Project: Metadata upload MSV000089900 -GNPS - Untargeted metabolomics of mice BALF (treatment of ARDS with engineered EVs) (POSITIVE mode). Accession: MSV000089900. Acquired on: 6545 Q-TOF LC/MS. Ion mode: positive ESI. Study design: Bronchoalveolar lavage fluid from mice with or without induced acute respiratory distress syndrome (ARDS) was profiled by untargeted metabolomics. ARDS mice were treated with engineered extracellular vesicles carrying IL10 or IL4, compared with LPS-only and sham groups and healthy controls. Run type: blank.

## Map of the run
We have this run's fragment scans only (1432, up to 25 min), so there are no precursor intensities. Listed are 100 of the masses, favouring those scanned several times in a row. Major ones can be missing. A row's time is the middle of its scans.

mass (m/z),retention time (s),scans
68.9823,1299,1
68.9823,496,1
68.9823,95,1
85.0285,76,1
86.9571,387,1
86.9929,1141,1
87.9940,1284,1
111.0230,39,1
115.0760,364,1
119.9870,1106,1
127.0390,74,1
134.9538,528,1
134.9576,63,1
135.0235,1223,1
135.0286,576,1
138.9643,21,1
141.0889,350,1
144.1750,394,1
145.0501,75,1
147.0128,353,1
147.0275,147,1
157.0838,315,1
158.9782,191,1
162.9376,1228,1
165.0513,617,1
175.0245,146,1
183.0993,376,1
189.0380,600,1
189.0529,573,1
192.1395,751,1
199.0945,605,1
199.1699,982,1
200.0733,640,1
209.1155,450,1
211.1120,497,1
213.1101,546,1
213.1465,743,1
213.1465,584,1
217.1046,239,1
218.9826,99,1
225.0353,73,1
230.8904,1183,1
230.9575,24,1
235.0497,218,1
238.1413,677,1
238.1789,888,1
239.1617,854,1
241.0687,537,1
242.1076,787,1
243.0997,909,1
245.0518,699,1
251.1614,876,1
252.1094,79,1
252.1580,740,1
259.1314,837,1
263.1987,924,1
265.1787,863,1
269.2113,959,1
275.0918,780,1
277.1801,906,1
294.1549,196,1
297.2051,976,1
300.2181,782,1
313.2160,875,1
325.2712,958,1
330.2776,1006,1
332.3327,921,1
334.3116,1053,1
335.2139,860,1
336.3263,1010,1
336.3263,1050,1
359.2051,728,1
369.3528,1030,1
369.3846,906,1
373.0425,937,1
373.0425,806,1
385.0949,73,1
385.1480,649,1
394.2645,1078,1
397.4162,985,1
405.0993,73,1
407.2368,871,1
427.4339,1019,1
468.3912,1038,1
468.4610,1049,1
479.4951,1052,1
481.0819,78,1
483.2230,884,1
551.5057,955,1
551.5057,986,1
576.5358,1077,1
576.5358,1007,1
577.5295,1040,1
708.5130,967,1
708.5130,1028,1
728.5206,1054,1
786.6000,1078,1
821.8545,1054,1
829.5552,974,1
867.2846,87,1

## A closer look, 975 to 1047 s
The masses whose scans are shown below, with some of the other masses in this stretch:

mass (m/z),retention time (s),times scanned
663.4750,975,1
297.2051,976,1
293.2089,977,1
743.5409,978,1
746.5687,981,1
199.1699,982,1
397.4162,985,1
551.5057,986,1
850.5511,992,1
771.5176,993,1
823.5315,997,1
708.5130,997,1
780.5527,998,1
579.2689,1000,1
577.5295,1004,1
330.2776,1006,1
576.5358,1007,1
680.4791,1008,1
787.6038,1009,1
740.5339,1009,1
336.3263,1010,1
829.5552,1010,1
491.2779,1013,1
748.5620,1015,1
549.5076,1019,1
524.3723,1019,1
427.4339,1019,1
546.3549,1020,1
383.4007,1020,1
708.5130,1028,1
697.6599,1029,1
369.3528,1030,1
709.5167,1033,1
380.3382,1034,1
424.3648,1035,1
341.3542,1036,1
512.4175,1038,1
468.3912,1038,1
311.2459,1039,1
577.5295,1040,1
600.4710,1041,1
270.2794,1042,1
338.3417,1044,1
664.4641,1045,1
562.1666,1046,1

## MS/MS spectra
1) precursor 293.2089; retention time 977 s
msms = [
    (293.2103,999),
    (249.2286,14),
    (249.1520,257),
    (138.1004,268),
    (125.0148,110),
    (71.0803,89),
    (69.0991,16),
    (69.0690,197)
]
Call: Ion formula C16H30NaO3+; adduct and structure open. This ion alone may not settle the call. (p = 0.91).
Peak assignments:
  69.0690 C5H9+
  293.2103 C16H30NaO3+ precursor

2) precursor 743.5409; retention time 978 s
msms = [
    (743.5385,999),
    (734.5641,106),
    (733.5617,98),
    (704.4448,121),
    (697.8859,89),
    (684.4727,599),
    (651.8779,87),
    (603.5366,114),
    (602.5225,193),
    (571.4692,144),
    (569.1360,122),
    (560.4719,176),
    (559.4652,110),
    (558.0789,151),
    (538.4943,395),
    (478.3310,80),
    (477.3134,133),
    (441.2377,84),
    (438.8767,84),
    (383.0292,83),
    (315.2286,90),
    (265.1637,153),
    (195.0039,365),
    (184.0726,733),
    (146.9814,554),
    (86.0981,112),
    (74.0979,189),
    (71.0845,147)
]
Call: Mass differences fit C3H9N to 684.4727, C2H8NO4P to 602.5225.

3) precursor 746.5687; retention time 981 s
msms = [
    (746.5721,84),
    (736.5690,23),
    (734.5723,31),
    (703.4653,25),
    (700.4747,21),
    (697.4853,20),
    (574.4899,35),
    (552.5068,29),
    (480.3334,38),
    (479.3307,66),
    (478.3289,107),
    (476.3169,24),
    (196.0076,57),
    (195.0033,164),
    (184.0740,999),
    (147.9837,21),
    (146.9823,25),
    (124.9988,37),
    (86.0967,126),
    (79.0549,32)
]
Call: Ion C41H81NO8P+, likely [M+H]+ of C41H80NO8P; structure open. (p = 0.97). Likely class: Glycerophospholipids.
Peak assignments:
  86.0967 C5H12N+
  184.0740 C5H15NO4P+
  478.3289 C24H49NO6P+
  746.5721 C41H81NO8P+ precursor

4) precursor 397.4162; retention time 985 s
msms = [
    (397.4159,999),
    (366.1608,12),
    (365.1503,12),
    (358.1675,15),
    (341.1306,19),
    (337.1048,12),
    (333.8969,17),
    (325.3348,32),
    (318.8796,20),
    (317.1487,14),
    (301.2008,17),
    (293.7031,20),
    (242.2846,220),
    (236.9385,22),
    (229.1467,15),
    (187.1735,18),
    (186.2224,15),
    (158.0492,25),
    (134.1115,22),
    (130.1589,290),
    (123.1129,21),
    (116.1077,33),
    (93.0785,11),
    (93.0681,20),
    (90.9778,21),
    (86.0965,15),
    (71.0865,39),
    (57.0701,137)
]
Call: Ion C25H53N2O+, likely [M+H]+ of C25H52N2O; structure open. (p = 0.93). Likely class: Organic carbonic acids and derivatives.
Peak assignments:
  57.0701 C4H9+
  71.0865 C5H11+
  86.0965 C5H12N+
  116.1077 C6H14NO+
  130.1589 C8H20N+
  186.2224 C12H28N+
  242.2846 C16H36N+
  397.4159 C25H53N2O+ precursor
Possible structures for C25H52N2O [M+H]+ (probability):
  0.21 CCCCCCCCCCCCCCCCNC(=O)NCCCCCCCC (in silico)
  0.04 1,1,3-tris(2-ethylhexyl)urea, CCCCC(CC)CNC(=O)N(CC(CC)CCCC)CC(CC)CCCC
  0.75 something else

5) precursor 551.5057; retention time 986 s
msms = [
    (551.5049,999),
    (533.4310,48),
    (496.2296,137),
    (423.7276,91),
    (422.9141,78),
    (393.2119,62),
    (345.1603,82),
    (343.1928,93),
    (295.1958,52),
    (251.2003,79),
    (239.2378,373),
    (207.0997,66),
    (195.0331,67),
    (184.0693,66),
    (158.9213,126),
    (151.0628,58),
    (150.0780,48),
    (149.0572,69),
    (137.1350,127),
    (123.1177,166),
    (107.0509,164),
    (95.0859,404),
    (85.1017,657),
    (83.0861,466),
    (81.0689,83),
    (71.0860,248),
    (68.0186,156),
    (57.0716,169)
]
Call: Ion formula C35H67O4+; adduct and structure open. (p = 0.92).
Peak assignments:
  57.0716 C4H9+
  71.0860 C5H11+
  81.0689 C6H9+
  83.0861 C6H11+
  85.1017 C6H13+
  95.0859 C7H11+
  107.0509 C7H7O+
  123.1177 C9H15+
  239.2378 C16H31O+
  251.2003 C16H27O2+
  551.5049 C35H67O4+ precursor

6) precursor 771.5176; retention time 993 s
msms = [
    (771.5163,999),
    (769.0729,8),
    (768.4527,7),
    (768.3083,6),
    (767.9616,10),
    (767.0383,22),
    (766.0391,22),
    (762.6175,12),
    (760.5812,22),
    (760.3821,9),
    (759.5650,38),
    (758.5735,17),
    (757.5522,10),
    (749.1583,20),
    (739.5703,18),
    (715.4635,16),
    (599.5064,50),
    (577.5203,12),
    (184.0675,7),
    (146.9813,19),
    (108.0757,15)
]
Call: Ion C42H76O10P+, likely [M+H]+ of C42H75O10P; structure open.

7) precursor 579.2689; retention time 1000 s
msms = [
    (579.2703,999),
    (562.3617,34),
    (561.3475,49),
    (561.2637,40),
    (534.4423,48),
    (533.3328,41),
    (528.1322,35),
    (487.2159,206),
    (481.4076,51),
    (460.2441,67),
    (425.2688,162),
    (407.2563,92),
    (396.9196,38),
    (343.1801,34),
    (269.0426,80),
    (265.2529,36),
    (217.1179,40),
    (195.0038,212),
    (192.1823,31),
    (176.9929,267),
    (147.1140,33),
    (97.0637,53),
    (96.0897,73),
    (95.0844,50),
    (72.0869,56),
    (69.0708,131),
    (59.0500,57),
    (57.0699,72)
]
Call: Unknown.

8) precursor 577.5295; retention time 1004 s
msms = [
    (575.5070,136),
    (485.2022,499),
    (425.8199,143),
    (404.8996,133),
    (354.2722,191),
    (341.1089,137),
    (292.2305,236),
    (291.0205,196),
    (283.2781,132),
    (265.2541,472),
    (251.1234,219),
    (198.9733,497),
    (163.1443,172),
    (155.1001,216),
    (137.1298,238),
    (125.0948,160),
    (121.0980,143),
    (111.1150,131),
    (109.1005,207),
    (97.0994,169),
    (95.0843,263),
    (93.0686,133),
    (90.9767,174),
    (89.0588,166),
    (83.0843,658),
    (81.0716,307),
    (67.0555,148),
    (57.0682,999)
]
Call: Not annotated.

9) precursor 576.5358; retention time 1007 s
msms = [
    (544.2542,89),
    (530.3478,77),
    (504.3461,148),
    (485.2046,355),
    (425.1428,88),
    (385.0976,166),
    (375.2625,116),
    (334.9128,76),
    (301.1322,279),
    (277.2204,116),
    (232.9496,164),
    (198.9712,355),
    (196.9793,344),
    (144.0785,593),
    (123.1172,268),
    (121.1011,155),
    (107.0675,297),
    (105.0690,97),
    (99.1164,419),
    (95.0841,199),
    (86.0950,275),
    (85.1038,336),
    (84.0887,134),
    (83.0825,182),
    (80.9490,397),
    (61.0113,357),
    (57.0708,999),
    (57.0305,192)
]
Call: Tentative formulas, best first: C37H70NO3+ 0.21.

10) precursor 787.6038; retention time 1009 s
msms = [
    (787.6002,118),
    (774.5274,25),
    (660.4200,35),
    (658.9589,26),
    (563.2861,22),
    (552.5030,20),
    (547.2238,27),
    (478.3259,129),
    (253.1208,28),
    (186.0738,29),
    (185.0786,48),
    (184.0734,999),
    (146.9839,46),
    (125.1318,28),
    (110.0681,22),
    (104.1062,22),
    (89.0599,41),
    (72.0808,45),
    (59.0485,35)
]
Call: Tentative composition C43H84N2O8P+. (p = 0.75).
Peak assignments:
  72.0808 C4H10N+
  146.9839 C4H4O4P+
  184.0734 C5H15NO4P+
  787.6002 C43H84N2O8P+ precursor

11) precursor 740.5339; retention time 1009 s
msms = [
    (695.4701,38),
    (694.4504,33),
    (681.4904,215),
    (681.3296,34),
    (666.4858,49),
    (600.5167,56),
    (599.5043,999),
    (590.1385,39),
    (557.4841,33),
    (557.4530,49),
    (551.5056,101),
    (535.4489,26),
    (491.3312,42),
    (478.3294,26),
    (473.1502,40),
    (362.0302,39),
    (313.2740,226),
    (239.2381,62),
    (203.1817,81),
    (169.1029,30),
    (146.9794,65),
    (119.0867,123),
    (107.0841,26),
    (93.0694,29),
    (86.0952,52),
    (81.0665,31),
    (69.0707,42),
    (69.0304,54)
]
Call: Tentative composition C41H74NO10+. The call may need more than this one scan. (p = 0.64).
Peak assignments:
  69.0707 C5H9+
  119.0867 C9H11+
  203.1817 C15H23+
  239.2381 C16H31O+
  313.2740 C19H37O3+
  551.5056 C35H67O4+
  557.4530 C36H61O4+
  599.5043 C39H67O4+
  600.5167 C35H70NO6+
  681.4904 C39H69O9+ (loss of C2H5NO)

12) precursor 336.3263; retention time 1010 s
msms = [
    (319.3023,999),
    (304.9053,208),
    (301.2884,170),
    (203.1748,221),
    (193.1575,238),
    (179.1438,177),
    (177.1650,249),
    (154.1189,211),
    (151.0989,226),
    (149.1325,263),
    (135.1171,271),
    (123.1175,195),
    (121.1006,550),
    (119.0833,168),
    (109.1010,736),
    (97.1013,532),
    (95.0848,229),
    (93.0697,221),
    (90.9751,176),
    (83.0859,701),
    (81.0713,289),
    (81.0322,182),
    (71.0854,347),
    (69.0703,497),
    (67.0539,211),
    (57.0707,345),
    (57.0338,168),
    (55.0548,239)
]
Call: Tentative composition C22H42NO+. (p = 0.83).
Peak assignments:
  55.0548 C4H7+
  57.0338 C3H5O+
  57.0707 C4H9+
  67.0539 C5H7+
  69.0703 C5H9+
  71.0854 C5H11+
  81.0322 C5H5O+
  81.0713 C6H9+
  83.0859 C6H11+
  93.0697 C7H9+
  95.0848 C7H11+
  97.1013 C7H13+
  109.1010 C8H13+
  121.1006 C9H13+
  123.1175 C9H15+
  135.1171 C10H15+
  149.1325 C11H17+
  177.1650 C13H21+
  179.1438 C12H19O+
  193.1575 C13H21O+
  301.2884 C22H37+ (loss of H2O + NH3)
  319.3023 C22H39O+ (loss of NH3)

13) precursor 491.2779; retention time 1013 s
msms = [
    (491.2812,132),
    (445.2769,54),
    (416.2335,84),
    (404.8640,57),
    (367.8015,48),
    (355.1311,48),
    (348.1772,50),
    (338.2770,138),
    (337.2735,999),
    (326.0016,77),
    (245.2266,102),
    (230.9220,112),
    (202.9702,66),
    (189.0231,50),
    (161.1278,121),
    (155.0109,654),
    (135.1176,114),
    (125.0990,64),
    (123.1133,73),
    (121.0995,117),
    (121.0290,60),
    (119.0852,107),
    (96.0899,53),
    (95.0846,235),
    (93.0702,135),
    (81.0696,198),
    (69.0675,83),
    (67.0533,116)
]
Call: A weak lead: PA 21:2, C24H43O8P, [M+H]+. (p = 0.58).
Peak assignments:
  67.0533 C5H7+
  81.0696 C6H9+
  93.0702 C7H9+
  95.0846 C7H11+
  119.0852 C9H11+
  121.0290 C7H5O2+
  135.1176 C10H15+
  155.0109 C3H8O5P+
  245.2266 C18H29+
  337.2735 C21H37O3+
  445.2769 C23H42O6P+ (loss of CH2O2)
  491.2812 C24H44O8P+ precursor

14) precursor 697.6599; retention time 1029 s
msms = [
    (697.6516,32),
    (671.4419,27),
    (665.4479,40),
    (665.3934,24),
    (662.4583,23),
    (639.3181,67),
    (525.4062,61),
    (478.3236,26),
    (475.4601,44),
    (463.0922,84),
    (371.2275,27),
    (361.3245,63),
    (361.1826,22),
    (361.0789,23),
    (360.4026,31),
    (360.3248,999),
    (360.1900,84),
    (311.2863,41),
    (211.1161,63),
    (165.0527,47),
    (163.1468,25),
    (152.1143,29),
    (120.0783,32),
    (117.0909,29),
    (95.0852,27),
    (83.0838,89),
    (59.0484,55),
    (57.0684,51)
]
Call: No confident match or formula.

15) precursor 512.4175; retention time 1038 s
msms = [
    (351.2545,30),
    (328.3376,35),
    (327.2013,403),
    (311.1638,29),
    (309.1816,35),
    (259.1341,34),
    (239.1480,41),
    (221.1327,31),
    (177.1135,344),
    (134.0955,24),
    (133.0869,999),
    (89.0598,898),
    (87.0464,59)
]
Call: Ion C26H58NO8+, likely [M+NH4]+ of C26H54O8; structure open. (p = 0.96). Likely class: Organooxygen compounds.
Peak assignments:
  89.0598 C4H9O2+
  133.0869 C6H13O3+
  177.1135 C8H17O4+
  239.1480 C10H23O6+
  327.2013 C14H31O8+

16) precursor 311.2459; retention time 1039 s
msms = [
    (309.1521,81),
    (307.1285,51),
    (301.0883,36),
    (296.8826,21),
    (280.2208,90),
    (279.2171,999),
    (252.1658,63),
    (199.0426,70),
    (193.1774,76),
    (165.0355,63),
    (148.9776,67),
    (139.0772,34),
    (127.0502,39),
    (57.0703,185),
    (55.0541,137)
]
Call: Tentative formulas, best first: C16H31N4O2+ 0.11.

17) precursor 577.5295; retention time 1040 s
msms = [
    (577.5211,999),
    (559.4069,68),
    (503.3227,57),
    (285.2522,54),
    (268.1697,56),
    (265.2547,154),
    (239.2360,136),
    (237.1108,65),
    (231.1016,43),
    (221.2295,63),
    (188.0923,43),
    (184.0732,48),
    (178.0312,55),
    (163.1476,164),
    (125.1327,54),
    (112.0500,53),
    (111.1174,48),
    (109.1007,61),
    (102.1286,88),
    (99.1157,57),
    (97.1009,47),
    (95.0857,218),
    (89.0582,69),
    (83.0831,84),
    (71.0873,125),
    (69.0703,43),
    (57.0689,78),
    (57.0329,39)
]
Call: Tentative formulas, best first: C36H69N2O3+ 0.31.

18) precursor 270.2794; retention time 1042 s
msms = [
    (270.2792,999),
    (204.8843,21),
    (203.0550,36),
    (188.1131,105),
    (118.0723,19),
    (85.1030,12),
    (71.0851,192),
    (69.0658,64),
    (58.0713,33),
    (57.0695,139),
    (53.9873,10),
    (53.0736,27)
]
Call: Ion formula C17H36NO+; adduct and structure open. (p = 0.97).
Peak assignments:
  57.0695 C4H9+
  71.0851 C5H11+
  85.1030 C6H13+
  270.2792 C17H36NO+ precursor

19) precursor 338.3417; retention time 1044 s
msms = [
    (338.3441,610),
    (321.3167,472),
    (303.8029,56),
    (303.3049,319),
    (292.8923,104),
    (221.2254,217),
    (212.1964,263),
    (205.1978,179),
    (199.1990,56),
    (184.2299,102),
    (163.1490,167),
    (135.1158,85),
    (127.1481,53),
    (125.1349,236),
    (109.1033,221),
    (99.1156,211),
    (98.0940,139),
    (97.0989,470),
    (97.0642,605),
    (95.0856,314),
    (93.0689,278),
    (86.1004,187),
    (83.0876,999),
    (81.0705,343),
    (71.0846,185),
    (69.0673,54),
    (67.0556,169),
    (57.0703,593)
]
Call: Ion formula C22H44NO+; adduct and structure open. (p = 0.99).
Peak assignments:
  57.0703 C4H9+
  67.0556 C5H7+
  71.0846 C5H11+
  81.0705 C6H9+
  83.0876 C6H11+
  93.0689 C7H9+
  95.0856 C7H11+
  97.0642 C6H9O+
  99.1156 C7H15+
  109.1033 C8H13+
  127.1481 C9H19+
  135.1158 C10H15+
  163.1490 C12H19+
  221.2254 C16H29+
  303.3049 C22H39+ (loss of H2O + NH3)
  321.3167 C22H41O+ (loss of NH3)
  338.3441 C22H44NO+ precursor

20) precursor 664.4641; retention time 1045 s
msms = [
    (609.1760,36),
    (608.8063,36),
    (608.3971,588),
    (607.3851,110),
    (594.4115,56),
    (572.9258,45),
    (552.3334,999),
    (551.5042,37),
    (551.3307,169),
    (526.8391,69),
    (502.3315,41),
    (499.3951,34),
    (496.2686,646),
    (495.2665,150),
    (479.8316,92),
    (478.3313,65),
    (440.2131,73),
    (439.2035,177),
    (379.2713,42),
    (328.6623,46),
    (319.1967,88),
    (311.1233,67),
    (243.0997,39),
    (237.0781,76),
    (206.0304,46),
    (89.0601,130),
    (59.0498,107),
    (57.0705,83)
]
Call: Mass differences fit C4H8 to 608.3971.

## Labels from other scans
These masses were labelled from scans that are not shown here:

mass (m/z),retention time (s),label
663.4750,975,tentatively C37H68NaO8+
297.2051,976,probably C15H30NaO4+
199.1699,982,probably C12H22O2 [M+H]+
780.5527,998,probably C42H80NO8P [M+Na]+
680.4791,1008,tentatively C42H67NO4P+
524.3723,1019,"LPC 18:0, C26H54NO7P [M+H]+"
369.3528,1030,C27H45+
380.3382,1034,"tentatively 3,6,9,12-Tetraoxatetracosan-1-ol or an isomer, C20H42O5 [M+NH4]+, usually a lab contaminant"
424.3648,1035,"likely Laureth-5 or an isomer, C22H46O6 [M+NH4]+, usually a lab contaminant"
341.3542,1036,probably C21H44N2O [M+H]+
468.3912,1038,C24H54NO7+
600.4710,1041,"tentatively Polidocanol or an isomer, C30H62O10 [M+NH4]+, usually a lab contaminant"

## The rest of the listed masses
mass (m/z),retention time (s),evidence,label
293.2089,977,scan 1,probably C16H30NaO3+
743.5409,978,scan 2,unknown
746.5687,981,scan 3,probably C41H80NO8P [M+H]+
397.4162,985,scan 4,probably C25H52N2O [M+H]+
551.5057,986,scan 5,C35H67O4+
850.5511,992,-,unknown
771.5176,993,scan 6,probably C42H75O10P [M+H]+
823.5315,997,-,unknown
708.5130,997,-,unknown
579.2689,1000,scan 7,unknown
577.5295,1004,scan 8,unknown
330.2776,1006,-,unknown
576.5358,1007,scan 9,unknown
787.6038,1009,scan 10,tentatively C43H84N2O8P+
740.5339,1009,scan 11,tentatively C41H74NO10+
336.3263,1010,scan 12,tentatively C22H42NO+
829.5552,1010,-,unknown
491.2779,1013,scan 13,"tentatively PA 21:2, C24H43O8P [M+H]+"
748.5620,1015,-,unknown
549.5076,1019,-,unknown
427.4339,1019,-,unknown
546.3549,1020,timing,probably [M+Na]+ of the molecule that gives 524.3723 (LPC 18:0)
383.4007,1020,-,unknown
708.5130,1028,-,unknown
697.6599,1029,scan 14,unknown
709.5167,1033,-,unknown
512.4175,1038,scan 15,probably C26H54O8 [M+NH4]+
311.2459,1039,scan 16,unknown
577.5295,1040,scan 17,unknown
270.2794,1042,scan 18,C17H36NO+
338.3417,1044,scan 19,C22H44NO+
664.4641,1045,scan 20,unknown
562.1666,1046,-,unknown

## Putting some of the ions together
- At 1019 s, 2 masses probably come from one molecule, LPC 18:0 (C26H54NO7P): 524.3723 [M+H]+ and 546.3549 [M+Na]+.